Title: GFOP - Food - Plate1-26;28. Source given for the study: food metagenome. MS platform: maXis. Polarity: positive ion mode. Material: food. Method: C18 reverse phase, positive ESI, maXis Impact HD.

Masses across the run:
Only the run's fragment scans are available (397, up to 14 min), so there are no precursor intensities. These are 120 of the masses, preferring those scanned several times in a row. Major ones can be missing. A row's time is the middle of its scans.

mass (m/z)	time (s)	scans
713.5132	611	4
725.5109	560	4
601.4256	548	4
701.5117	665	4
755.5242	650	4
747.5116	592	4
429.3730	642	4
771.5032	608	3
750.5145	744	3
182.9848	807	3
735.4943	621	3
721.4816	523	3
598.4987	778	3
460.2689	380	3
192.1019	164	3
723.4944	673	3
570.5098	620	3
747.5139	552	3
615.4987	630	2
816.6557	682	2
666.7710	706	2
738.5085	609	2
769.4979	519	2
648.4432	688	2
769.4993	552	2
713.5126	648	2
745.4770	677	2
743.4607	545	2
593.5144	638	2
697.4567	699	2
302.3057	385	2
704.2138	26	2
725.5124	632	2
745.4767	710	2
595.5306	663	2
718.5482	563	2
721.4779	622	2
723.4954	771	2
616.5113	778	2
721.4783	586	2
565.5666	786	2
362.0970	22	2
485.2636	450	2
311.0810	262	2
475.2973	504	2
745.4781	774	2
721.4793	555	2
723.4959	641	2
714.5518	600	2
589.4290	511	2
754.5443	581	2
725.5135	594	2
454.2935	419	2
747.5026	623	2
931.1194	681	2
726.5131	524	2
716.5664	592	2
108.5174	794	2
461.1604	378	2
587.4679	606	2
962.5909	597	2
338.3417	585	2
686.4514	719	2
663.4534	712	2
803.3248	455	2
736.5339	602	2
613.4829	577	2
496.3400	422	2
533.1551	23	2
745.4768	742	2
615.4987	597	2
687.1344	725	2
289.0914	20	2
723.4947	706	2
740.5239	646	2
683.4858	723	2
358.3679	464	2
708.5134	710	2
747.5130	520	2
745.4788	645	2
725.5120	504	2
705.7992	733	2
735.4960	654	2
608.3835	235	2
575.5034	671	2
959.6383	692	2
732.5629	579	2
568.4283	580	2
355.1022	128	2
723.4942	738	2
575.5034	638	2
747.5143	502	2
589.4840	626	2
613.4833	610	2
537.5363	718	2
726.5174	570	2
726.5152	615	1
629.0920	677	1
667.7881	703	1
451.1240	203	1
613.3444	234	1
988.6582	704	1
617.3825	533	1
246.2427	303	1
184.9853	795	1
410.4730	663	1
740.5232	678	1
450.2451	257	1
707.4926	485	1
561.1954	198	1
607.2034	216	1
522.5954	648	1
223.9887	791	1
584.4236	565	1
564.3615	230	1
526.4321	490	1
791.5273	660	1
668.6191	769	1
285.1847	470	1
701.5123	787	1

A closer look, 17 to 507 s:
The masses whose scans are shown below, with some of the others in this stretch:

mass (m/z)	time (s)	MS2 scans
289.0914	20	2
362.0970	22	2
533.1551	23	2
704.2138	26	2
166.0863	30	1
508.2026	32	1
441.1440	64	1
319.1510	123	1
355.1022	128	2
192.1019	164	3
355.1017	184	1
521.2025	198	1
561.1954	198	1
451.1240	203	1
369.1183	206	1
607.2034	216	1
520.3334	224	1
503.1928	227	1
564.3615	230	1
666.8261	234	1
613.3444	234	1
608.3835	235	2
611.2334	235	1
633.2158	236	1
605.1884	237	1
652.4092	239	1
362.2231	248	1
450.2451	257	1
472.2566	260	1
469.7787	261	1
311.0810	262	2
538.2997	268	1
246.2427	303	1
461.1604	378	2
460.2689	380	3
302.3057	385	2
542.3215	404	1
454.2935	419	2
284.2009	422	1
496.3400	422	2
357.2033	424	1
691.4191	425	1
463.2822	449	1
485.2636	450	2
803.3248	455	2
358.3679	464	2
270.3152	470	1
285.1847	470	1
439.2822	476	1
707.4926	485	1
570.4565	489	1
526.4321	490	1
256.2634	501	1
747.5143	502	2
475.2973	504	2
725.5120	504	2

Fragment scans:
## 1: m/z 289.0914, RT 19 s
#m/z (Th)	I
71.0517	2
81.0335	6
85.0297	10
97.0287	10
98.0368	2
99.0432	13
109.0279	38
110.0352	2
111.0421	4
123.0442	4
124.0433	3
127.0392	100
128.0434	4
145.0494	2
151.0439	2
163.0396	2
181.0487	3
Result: Ion formula C12H17O8+; adduct and structure open.
Annotated peaks:
81.0335 C5H5O+
97.0287 C5H5O2+
99.0432 C5H7O2+
109.0279 C6H5O2+
127.0392 C6H7O3+

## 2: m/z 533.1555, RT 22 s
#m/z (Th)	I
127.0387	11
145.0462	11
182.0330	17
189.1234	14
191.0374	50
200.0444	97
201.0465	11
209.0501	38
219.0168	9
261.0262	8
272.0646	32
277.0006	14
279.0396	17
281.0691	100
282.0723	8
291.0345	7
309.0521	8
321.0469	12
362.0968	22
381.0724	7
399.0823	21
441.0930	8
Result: Precursor loses C12H20O10 to 209.0501. Low-mass fragments fit 127.0387 C6H7O3+. Formula: undetermined. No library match.

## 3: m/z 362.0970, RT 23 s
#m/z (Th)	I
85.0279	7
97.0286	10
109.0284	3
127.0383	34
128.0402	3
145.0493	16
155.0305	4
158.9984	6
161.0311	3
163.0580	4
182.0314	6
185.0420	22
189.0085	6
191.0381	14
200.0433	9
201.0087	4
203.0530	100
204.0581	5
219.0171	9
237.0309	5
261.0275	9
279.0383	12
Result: Low-mass fragments fit 97.0286 C5H5O2+, 85.0279 C4H5O2+. Formula: undetermined. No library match.

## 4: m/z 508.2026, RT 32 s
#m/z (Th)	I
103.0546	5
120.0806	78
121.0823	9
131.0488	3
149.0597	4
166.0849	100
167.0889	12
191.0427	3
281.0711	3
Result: Tentative composition C21H34NO13+. This ion alone may not settle the call.
Annotated peaks:
103.0546 C8H7+
120.0806 C8H10N+
149.0597 C9H9O2+
166.0849 C9H12NO2+

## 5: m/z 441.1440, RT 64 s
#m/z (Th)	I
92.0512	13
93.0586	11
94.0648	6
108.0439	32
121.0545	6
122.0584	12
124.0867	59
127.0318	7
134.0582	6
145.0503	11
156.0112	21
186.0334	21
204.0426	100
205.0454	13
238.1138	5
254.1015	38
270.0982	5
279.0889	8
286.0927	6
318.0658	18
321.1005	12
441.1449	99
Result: [M+H]+ of C18H24N4O7S, probably Cc1cc(C)nc(NS(=O)(=O)c2ccc(NC3OC(CO)C(O)C(O)C3O)cc2)n1.
Annotated peaks:
94.0648 C6H8N+
108.0439 C6H6NO+
122.0584 C5H6N4+•
124.0867 C6H10N3+
127.0318 C5H7N2S+
145.0503 C7H5N4+
156.0112 C6H6NO2S+
204.0426 C6H10N3O3S+
254.1015 C12H16NO5+
286.0927 C12H16NO7+
318.0658 C15H14N2O4S+•
441.1449 C18H25N4O7S+ precursor
Chance of each structure for C18H24N4O7S [M+H]+:
Cc1cc(C)nc(NS(=O)(=O)c2ccc(NC3OC(CO)C(O)C(O)C3O)cc2)n1 0.75
none of these 0.25

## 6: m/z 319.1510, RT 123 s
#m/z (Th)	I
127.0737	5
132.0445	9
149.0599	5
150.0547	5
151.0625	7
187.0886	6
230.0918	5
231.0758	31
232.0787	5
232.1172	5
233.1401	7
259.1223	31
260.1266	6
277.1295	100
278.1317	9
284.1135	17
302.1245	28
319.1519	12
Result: Tentative composition C14H19N6O3+.
Annotated peaks:
132.0445 C8H6NO+
149.0599 C9H9O2+
150.0547 C8H8NO2+
230.0918 C12H12N3O2+ (C2H7N3O lost)
231.0758 C12H11N2O3+ (C2H8N4 lost)
233.1401 C12H17N4O+ (C2H2N2O2 lost)
277.1295 C13H17N4O3+ (CH2N2 lost)
284.1135 C14H14N5O2+ (H2O + NH3 lost)
302.1245 C14H16N5O3+ (NH3 lost)
319.1519 C14H19N6O3+ precursor

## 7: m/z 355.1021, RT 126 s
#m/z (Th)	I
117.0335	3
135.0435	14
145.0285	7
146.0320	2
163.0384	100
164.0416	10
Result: Chlorogenic Acid, C16H18O9, [M+H]+, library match (level 2). SMILES O=C(C=Cc1ccc(O)c(O)c1)OC1CC(O)(C(=O)O)CC(O)C1O Ambiguous: Cryptochlorogenic acid (O=C(C=Cc1ccc(O)c(O)c1)OC1C(O)CC(O)(C(=O)O)CC1O) fits too.
Annotated peaks:
117.0335 C8H5O+
135.0435 C8H7O2+
145.0285 C9H5O2+
163.0384 C9H7O3+

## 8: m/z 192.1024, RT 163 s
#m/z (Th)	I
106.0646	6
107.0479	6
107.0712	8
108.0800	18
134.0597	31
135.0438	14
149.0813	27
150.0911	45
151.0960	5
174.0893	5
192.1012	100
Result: Ion formula C11H14NO2+; adduct and structure open.
Annotated peaks:
106.0646 C7H8N+ (C4H6O2 lost)
107.0479 C7H7O+ (C4H7NO lost)
108.0800 C7H10N+ (C4H4O2 lost)
134.0597 C8H8NO+ (C3H6O lost)
135.0438 C8H7O2+ (C3H7N lost)
150.0911 C9H12NO+ (C2H2O lost)
192.1012 C11H14NO2+ precursor

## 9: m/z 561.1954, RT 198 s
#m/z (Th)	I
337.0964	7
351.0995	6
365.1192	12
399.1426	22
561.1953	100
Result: C26H34NaO12+; most likely C26H34O12 as [M+Na]+. No structure assigned. This scan alone may not settle the call.
Annotated peaks:
365.1192 C16H22NaO8+
399.1426 C22H23O7+
561.1953 C26H34NaO12+ precursor
Chance of each structure for C26H34O12 [M+Na]+:
Citrusin A, COc1cc(C=CCO)ccc1OC(CO)C(O)c1ccc(OC2OC(CO)C(O)C(O)C2O)c(OC)c1 0.36
COc1cc(C(O)C(COC2OC(CO)C(O)C(O)C2O)Oc2ccc(C=CCO)cc2OC)ccc1O 0.04
COc1ccc(C=CCO)cc1OC(CO)C(O)c1ccc(OC2OC(CO)C(O)C(O)C2O)c(OC)c1 0.03
none of these 0.57

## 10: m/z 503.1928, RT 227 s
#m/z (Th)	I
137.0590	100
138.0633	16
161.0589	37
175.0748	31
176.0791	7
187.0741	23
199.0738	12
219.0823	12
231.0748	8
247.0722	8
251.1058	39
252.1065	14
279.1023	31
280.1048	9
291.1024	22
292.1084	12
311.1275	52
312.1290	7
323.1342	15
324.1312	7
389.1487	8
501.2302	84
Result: [M+H-H2O]+ of C26H32O11; probably Dehydrodiconiferyl alcohol 4-O-beta-D-glucopyranoside, COc1cc(C2Oc3c(OC)cc(C=CCO)cc3C2CO)ccc1OC1OC(CO)C(O)C(O)C1O or a near isomer.
Annotated peaks:
137.0590 C8H9O2+
161.0589 C10H9O2+
175.0748 C11H11O2+
187.0741 C12H11O2+
251.1058 C17H15O2+
292.1084 C19H16O3+•
311.1275 C19H19O4+
323.1342 C13H23O9+
Chance of each structure for C26H32O11 [M+H-H2O]+:
Dehydrodiconiferyl alcohol 4-O-beta-D-glucopyranoside, COc1cc(C2Oc3c(OC)cc(C=CCO)cc3C2CO)ccc1OC1OC(CO)C(O)C(O)C1O 0.24
none of these 0.76

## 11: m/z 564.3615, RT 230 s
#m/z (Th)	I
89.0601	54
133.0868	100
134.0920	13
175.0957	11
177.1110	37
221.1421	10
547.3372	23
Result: Tentative composition C24H54NO13+. This scan alone may not settle the call.

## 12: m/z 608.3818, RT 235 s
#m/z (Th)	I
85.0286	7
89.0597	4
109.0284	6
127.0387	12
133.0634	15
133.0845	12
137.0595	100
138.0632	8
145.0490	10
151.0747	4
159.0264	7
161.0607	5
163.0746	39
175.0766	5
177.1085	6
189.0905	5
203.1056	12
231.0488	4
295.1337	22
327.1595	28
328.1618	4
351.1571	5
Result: Tentatively HO-PEG13-OH, OCCOCCOCCOCCOCCOCCOCCOCCOCCOCCOCCOCCOCCO or a related isomer (C26H54O14, [M+NH4]+). This scan alone may not settle the call.
Annotated peaks:
85.0286 C4H5O2+
89.0597 C4H9O2+
109.0284 C6H5O2+
127.0387 C6H7O3+
137.0595 C8H9O2+
145.0490 C6H9O4+
151.0747 C9H11O2+
163.0746 C10H11O2+
189.0905 C12H13O2+
203.1056 C13H15O2+
231.0488 C9H11O7+
327.1595 C20H23O4+
Chance of each structure for C26H54O14 [M+NH4]+:
HO-PEG13-OH, OCCOCCOCCOCCOCCOCCOCCOCCOCCOCCOCCOCCOCCO 0.47
none of these 0.53

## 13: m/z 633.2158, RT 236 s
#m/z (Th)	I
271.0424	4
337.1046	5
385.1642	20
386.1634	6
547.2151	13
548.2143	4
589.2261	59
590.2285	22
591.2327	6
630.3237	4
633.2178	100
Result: Precursor loses CO2 to 589.2261, C3H2O3 to 547.2151. Formula: undetermined. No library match.

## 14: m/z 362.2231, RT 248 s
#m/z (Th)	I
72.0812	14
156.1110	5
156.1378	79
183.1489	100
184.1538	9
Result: Candidate ion formulas, none certain: C23H28N3O+, score 0.67. If right, neutral C23H27N3O, [M+H]+. Assuming C23H28N3O+: fragments: 183.1489 C10H19N2O+, 156.1378 C9H18NO+, 72.0812 C4H10N+. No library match.

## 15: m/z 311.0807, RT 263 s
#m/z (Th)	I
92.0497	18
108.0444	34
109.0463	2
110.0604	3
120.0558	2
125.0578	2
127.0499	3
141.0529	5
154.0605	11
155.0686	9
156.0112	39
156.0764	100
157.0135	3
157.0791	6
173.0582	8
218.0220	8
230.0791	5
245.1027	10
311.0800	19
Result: [M+H]+ of C12H14N4O4S, probably Sulfadimethoxine, COc1cc(NS(=O)(=O)c2ccc(N)cc2)nc(OC)n1. Likely class: Benzene and substituted derivatives.
Annotated peaks:
92.0497 C6H6N+
108.0444 C6H6NO+
154.0605 C6H8N3O2+
156.0112 C6H6NO2S+
156.0764 C6H10N3O2+
218.0220 C6H8N3O4S+ (C6H7N lost)
245.1027 C12H13N4O2+ (H2O2S lost)
311.0800 C12H15N4O4S+ precursor
Chance of each structure for C12H14N4O4S [M+H]+:
Sulfadimethoxine, COc1cc(NS(=O)(=O)c2ccc(N)cc2)nc(OC)n1 0.79
sulphamoprine, COc1cc(OC)nc(NS(=O)(=O)c2ccc(N)cc2)n1 0.09
Sulfadoxine, COc1ncnc(NS(=O)(=O)c2ccc(N)cc2)c1OC 0.05
none of these 0.07

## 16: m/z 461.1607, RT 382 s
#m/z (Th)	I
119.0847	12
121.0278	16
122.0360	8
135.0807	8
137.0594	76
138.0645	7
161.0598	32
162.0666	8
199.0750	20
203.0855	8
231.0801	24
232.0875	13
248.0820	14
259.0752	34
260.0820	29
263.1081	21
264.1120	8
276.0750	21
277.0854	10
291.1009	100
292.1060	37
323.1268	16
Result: C27H25O7+; most likely C27H24O7 as [M+H]+. No structure assigned.
Annotated peaks:
119.0847 C9H11+
121.0278 C7H5O2+
135.0807 C9H11O+
137.0594 C8H9O2+
161.0598 C10H9O2+
199.0750 C13H11O2+
203.0855 C16H11+
231.0801 C17H11O+
232.0875 C17H12O+•
248.0820 C17H12O2+•
259.0752 C18H11O2+
260.0820 C18H12O2+•
277.0854 C18H13O3+
291.1009 C19H15O3+
323.1268 C20H19O4+

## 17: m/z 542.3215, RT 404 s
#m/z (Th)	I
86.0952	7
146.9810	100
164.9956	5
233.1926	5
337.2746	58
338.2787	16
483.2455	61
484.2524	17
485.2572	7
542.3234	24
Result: C26H50NNaO7P+; most likely C26H50NO7P as [M+Na]+. No structure assigned.
Annotated peaks:
86.0952 C5H12N+
146.9810 C2H5NaO4P+
337.2746 C21H37O3+
483.2455 C23H41NaO7P+ (C3H9N lost)
542.3234 C26H50NNaO7P+ precursor

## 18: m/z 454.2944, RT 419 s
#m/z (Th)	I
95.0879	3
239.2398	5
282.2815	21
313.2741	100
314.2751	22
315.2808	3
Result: Level 3: LPE 16:0 | C21H44NO7P | [M+H]+. The spectrum gives chain length, not branching or attachment site.
Annotated peaks:
313.2741 C19H37O3+

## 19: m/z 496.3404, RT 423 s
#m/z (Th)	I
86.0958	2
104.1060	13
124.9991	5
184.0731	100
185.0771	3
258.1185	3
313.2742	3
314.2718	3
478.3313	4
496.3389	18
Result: Lipid: LPC 16:0 (C24H50NO7P, [M+H]+).
Annotated peaks:
104.1060 C5H14NO+
124.9991 C2H6O4P+
184.0731 C5H15NO4P+
496.3389 C24H51NO7P+ precursor

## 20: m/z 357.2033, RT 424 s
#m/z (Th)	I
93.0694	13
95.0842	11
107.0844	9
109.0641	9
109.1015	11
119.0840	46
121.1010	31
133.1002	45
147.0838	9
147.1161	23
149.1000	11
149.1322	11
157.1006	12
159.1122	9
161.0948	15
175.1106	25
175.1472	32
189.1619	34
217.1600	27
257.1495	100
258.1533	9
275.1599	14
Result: C20H30NaO4+; most likely C20H30O4 as [M+Na]+. No structure assigned.
Annotated peaks:
93.0694 C7H9+
107.0844 C8H11+
109.0641 C7H9O+
109.1015 C8H13+
121.1010 C9H13+
133.1002 C10H13+
147.1161 C11H15+
149.1322 C11H17+
157.1006 C12H13+
161.0948 C11H13O+
175.1106 C12H15O+
175.1472 C13H19+
257.1495 C15H22NaO2+
275.1599 C15H24NaO3+ (C5H6O lost)
Chance of each structure for C20H30O4 [M+Na]+:
Crispanone, CC=C(C)C(=O)OC1C=C(C)CCC2(O)C(C(C)C)CC(=O)C12C 0.18
Lapidine, CC=C(C)C(=O)OC1CC(C)=CC(=O)C2(C)CCC(O)(C(C)C)C12 0.09
none of these 0.73

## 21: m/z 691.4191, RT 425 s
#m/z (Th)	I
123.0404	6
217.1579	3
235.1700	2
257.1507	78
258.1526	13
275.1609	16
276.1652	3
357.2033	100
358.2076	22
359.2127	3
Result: Comes out with scan 20, and together they fit one molecule, C20H30O4, as [M+Na]+ there and [2M+Na]+ here. So this ion is probably C40H60NaO8+.
Annotated peaks:
123.0404 C5H8NaO2+
257.1507 C15H22NaO2+
275.1609 C15H24NaO3+

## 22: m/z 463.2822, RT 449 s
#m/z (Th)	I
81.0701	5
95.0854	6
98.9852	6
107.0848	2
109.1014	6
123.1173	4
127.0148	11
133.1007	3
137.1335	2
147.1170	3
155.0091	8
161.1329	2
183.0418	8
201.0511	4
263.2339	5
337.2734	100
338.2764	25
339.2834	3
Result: Tentatively CCCCCC=CCC=CCCCCCCCC(=O)OCC(O)COP(=O)(O)OCC or a related isomer (C23H43O7P, [M+H]+). Likely class: Glycerophospholipids.
Annotated peaks:
81.0701 C6H9+
95.0854 C7H11+
109.1014 C8H13+
127.0148 C2H8O4P+
155.0091 C3H8O5P+
183.0418 C5H12O5P+
201.0511 C5H14O6P+
337.2734 C21H37O3+
Chance of each structure for C23H43O7P [M+H]+:
CCCCCC=CCC=CCCCCCCCC(=O)OCC(O)COP(=O)(O)OCC 0.41
CCCCCC=CCC=CCCCCCCCC(=O)OC(CO)COP(=O)(O)OCC (in silico) 0.05
none of these 0.54

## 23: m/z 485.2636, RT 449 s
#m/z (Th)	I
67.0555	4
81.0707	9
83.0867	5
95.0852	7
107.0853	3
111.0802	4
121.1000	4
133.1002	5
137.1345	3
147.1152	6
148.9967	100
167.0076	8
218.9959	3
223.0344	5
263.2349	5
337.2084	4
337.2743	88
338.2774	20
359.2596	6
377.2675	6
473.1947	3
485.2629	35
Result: Elutes with scan 22, and together they fit one molecule, C23H43O7P, as [M+H]+ there and [M+Na]+ here. Tentatively CCCCCC=CCC=CCCCCCCCC(=O)OCC(O)COP(=O)(O)OCC or a related isomer (C23H43O7P, [M+Na]+).
Annotated peaks:
95.0852 C7H11+
121.1000 C9H13+
133.1002 C10H13+
148.9967 C2H7NaO4P+
167.0076 C2H9NaO5P+
223.0344 C5H13NaO6P+
263.2349 C16H32NaO+
337.2743 C21H37O3+
377.2675 C23H37O4+
485.2629 C23H43NaO7P+ precursor
Chance of each structure for C23H43O7P [M+Na]+:
CCCCCC=CCC=CCCCCCCCC(=O)OCC(O)COP(=O)(O)OCC 0.35
CCCCCC=CCC=CCCCCCCCC(=O)OCC(O)COP(=O)(OC)OC (in silico) 0.07
none of these 0.58

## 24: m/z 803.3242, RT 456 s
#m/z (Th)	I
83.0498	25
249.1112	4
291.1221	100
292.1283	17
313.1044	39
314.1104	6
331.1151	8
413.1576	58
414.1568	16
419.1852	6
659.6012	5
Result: Ion formula C42H52NaO14+; adduct and structure open.
Annotated peaks:
83.0498 C5H7O+
249.1112 C14H17O4+
291.1221 C16H19O5+
313.1044 C16H18NaO5+
414.1568 C28H23NaO2+•
419.1852 C26H27O5+

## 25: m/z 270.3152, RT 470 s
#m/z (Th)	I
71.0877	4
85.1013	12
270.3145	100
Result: Ion formula C18H40N+; adduct and structure open. Likely class: Organonitrogen compounds.
Annotated peaks:
85.1013 C6H13+
270.3145 C18H40N+ precursor

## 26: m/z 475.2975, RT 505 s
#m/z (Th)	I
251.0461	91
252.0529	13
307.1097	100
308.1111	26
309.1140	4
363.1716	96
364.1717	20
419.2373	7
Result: C28H44O4P+; most likely C28H43O4P as [M+H]+. No structure assigned.
Annotated peaks:
251.0461 C12H12O4P+
252.0529 C12H13O4P+•
307.1097 C16H20O4P+
363.1716 C20H28O4P+

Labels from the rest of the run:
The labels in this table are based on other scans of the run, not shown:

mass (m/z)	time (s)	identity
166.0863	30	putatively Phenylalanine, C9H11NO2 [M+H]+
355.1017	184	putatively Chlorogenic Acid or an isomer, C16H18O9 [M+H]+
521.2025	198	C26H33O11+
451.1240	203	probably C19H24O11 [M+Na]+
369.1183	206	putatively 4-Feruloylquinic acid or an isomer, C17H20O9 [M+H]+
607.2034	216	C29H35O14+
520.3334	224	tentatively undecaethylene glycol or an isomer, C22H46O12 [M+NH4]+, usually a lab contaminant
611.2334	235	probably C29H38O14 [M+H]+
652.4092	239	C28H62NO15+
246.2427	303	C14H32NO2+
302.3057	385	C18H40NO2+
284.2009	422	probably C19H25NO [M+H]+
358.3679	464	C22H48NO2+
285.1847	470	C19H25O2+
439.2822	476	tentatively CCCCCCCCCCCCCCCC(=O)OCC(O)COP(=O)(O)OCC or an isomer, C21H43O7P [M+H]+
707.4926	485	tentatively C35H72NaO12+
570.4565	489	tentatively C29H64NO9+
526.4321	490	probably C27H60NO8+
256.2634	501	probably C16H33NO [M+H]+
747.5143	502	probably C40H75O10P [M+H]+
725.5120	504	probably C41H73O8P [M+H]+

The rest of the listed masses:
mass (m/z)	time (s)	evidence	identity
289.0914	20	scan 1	C12H17O8+
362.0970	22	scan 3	no label
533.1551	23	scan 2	no label
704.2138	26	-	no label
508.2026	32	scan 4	tentatively C21H34NO13+
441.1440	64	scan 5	likely Cc1cc(C)nc(NS(=O)(=O)c2ccc(NC3OC(CO)C(O)C(O)C3O)cc2)n1, C18H24N4O7S [M+H]+
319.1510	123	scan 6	tentatively C14H19N6O3+
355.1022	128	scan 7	putatively Chlorogenic Acid or an isomer, C16H18O9 [M+H]+
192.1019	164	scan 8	C11H14NO2+
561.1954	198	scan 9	probably C26H34O12 [M+Na]+
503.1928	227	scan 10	likely Dehydrodiconiferyl alcohol 4-O-beta-D-glucopyranoside or an isomer, C26H32O11 [M+H-H2O]+
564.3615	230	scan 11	tentatively C24H54NO13+
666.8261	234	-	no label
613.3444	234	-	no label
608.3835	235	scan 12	tentatively HO-PEG13-OH or an isomer, C26H54O14 [M+NH4]+, usually a lab contaminant
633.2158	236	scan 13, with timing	probably [M+Na]+ of the molecule that gives 611.2334 (C29H38O14)
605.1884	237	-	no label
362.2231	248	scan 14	no label
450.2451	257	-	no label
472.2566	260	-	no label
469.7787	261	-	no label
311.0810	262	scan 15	likely Sulfadimethoxine, C12H14N4O4S [M+H]+, often an added standard
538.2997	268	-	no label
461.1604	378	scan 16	probably C27H24O7 [M+H]+
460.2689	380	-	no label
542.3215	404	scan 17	probably C26H50NO7P [M+Na]+
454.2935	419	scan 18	LPE 16:0, C21H44NO7P [M+H]+
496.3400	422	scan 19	LPC 16:0, C24H50NO7P [M+H]+
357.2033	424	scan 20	probably C20H30O4 [M+Na]+
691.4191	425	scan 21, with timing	probably [2M+Na]+ of the molecule that gives 357.2033 (C20H30O4)
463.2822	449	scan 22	tentatively CCCCCC=CCC=CCCCCCCCC(=O)OCC(O)COP(=O)(O)OCC or an isomer, C23H43O7P [M+H]+
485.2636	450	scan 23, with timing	probably [M+Na]+ of the molecule that gives 463.2822 (tentatively CCCCCC=CCC=CCCCCCCCC(=O)OCC(O)COP(=O)(O)OCC or an isomer)
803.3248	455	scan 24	C42H52NaO14+
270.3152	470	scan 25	C18H40N+
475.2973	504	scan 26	probably C28H43O4P [M+H]+

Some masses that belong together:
- At 235 s, 2 masses probably come from one molecule, C29H38O14: 611.2334 [M+H]+ and 633.2158 [M+Na]+.
- At 424 s, 2 masses probably come from one molecule, C20H30O4: 357.2033 [M+Na]+ and 691.4191 [2M+Na]+.
- At 449 s, 2 masses probably come from one molecule, tentatively CCCCCC=CCC=CCCCCCCCC(=O)OCC(O)COP(=O)(O)OCC or an isomer (C23H43O7P): 463.2822 [M+H]+ and 485.2636 [M+Na]+.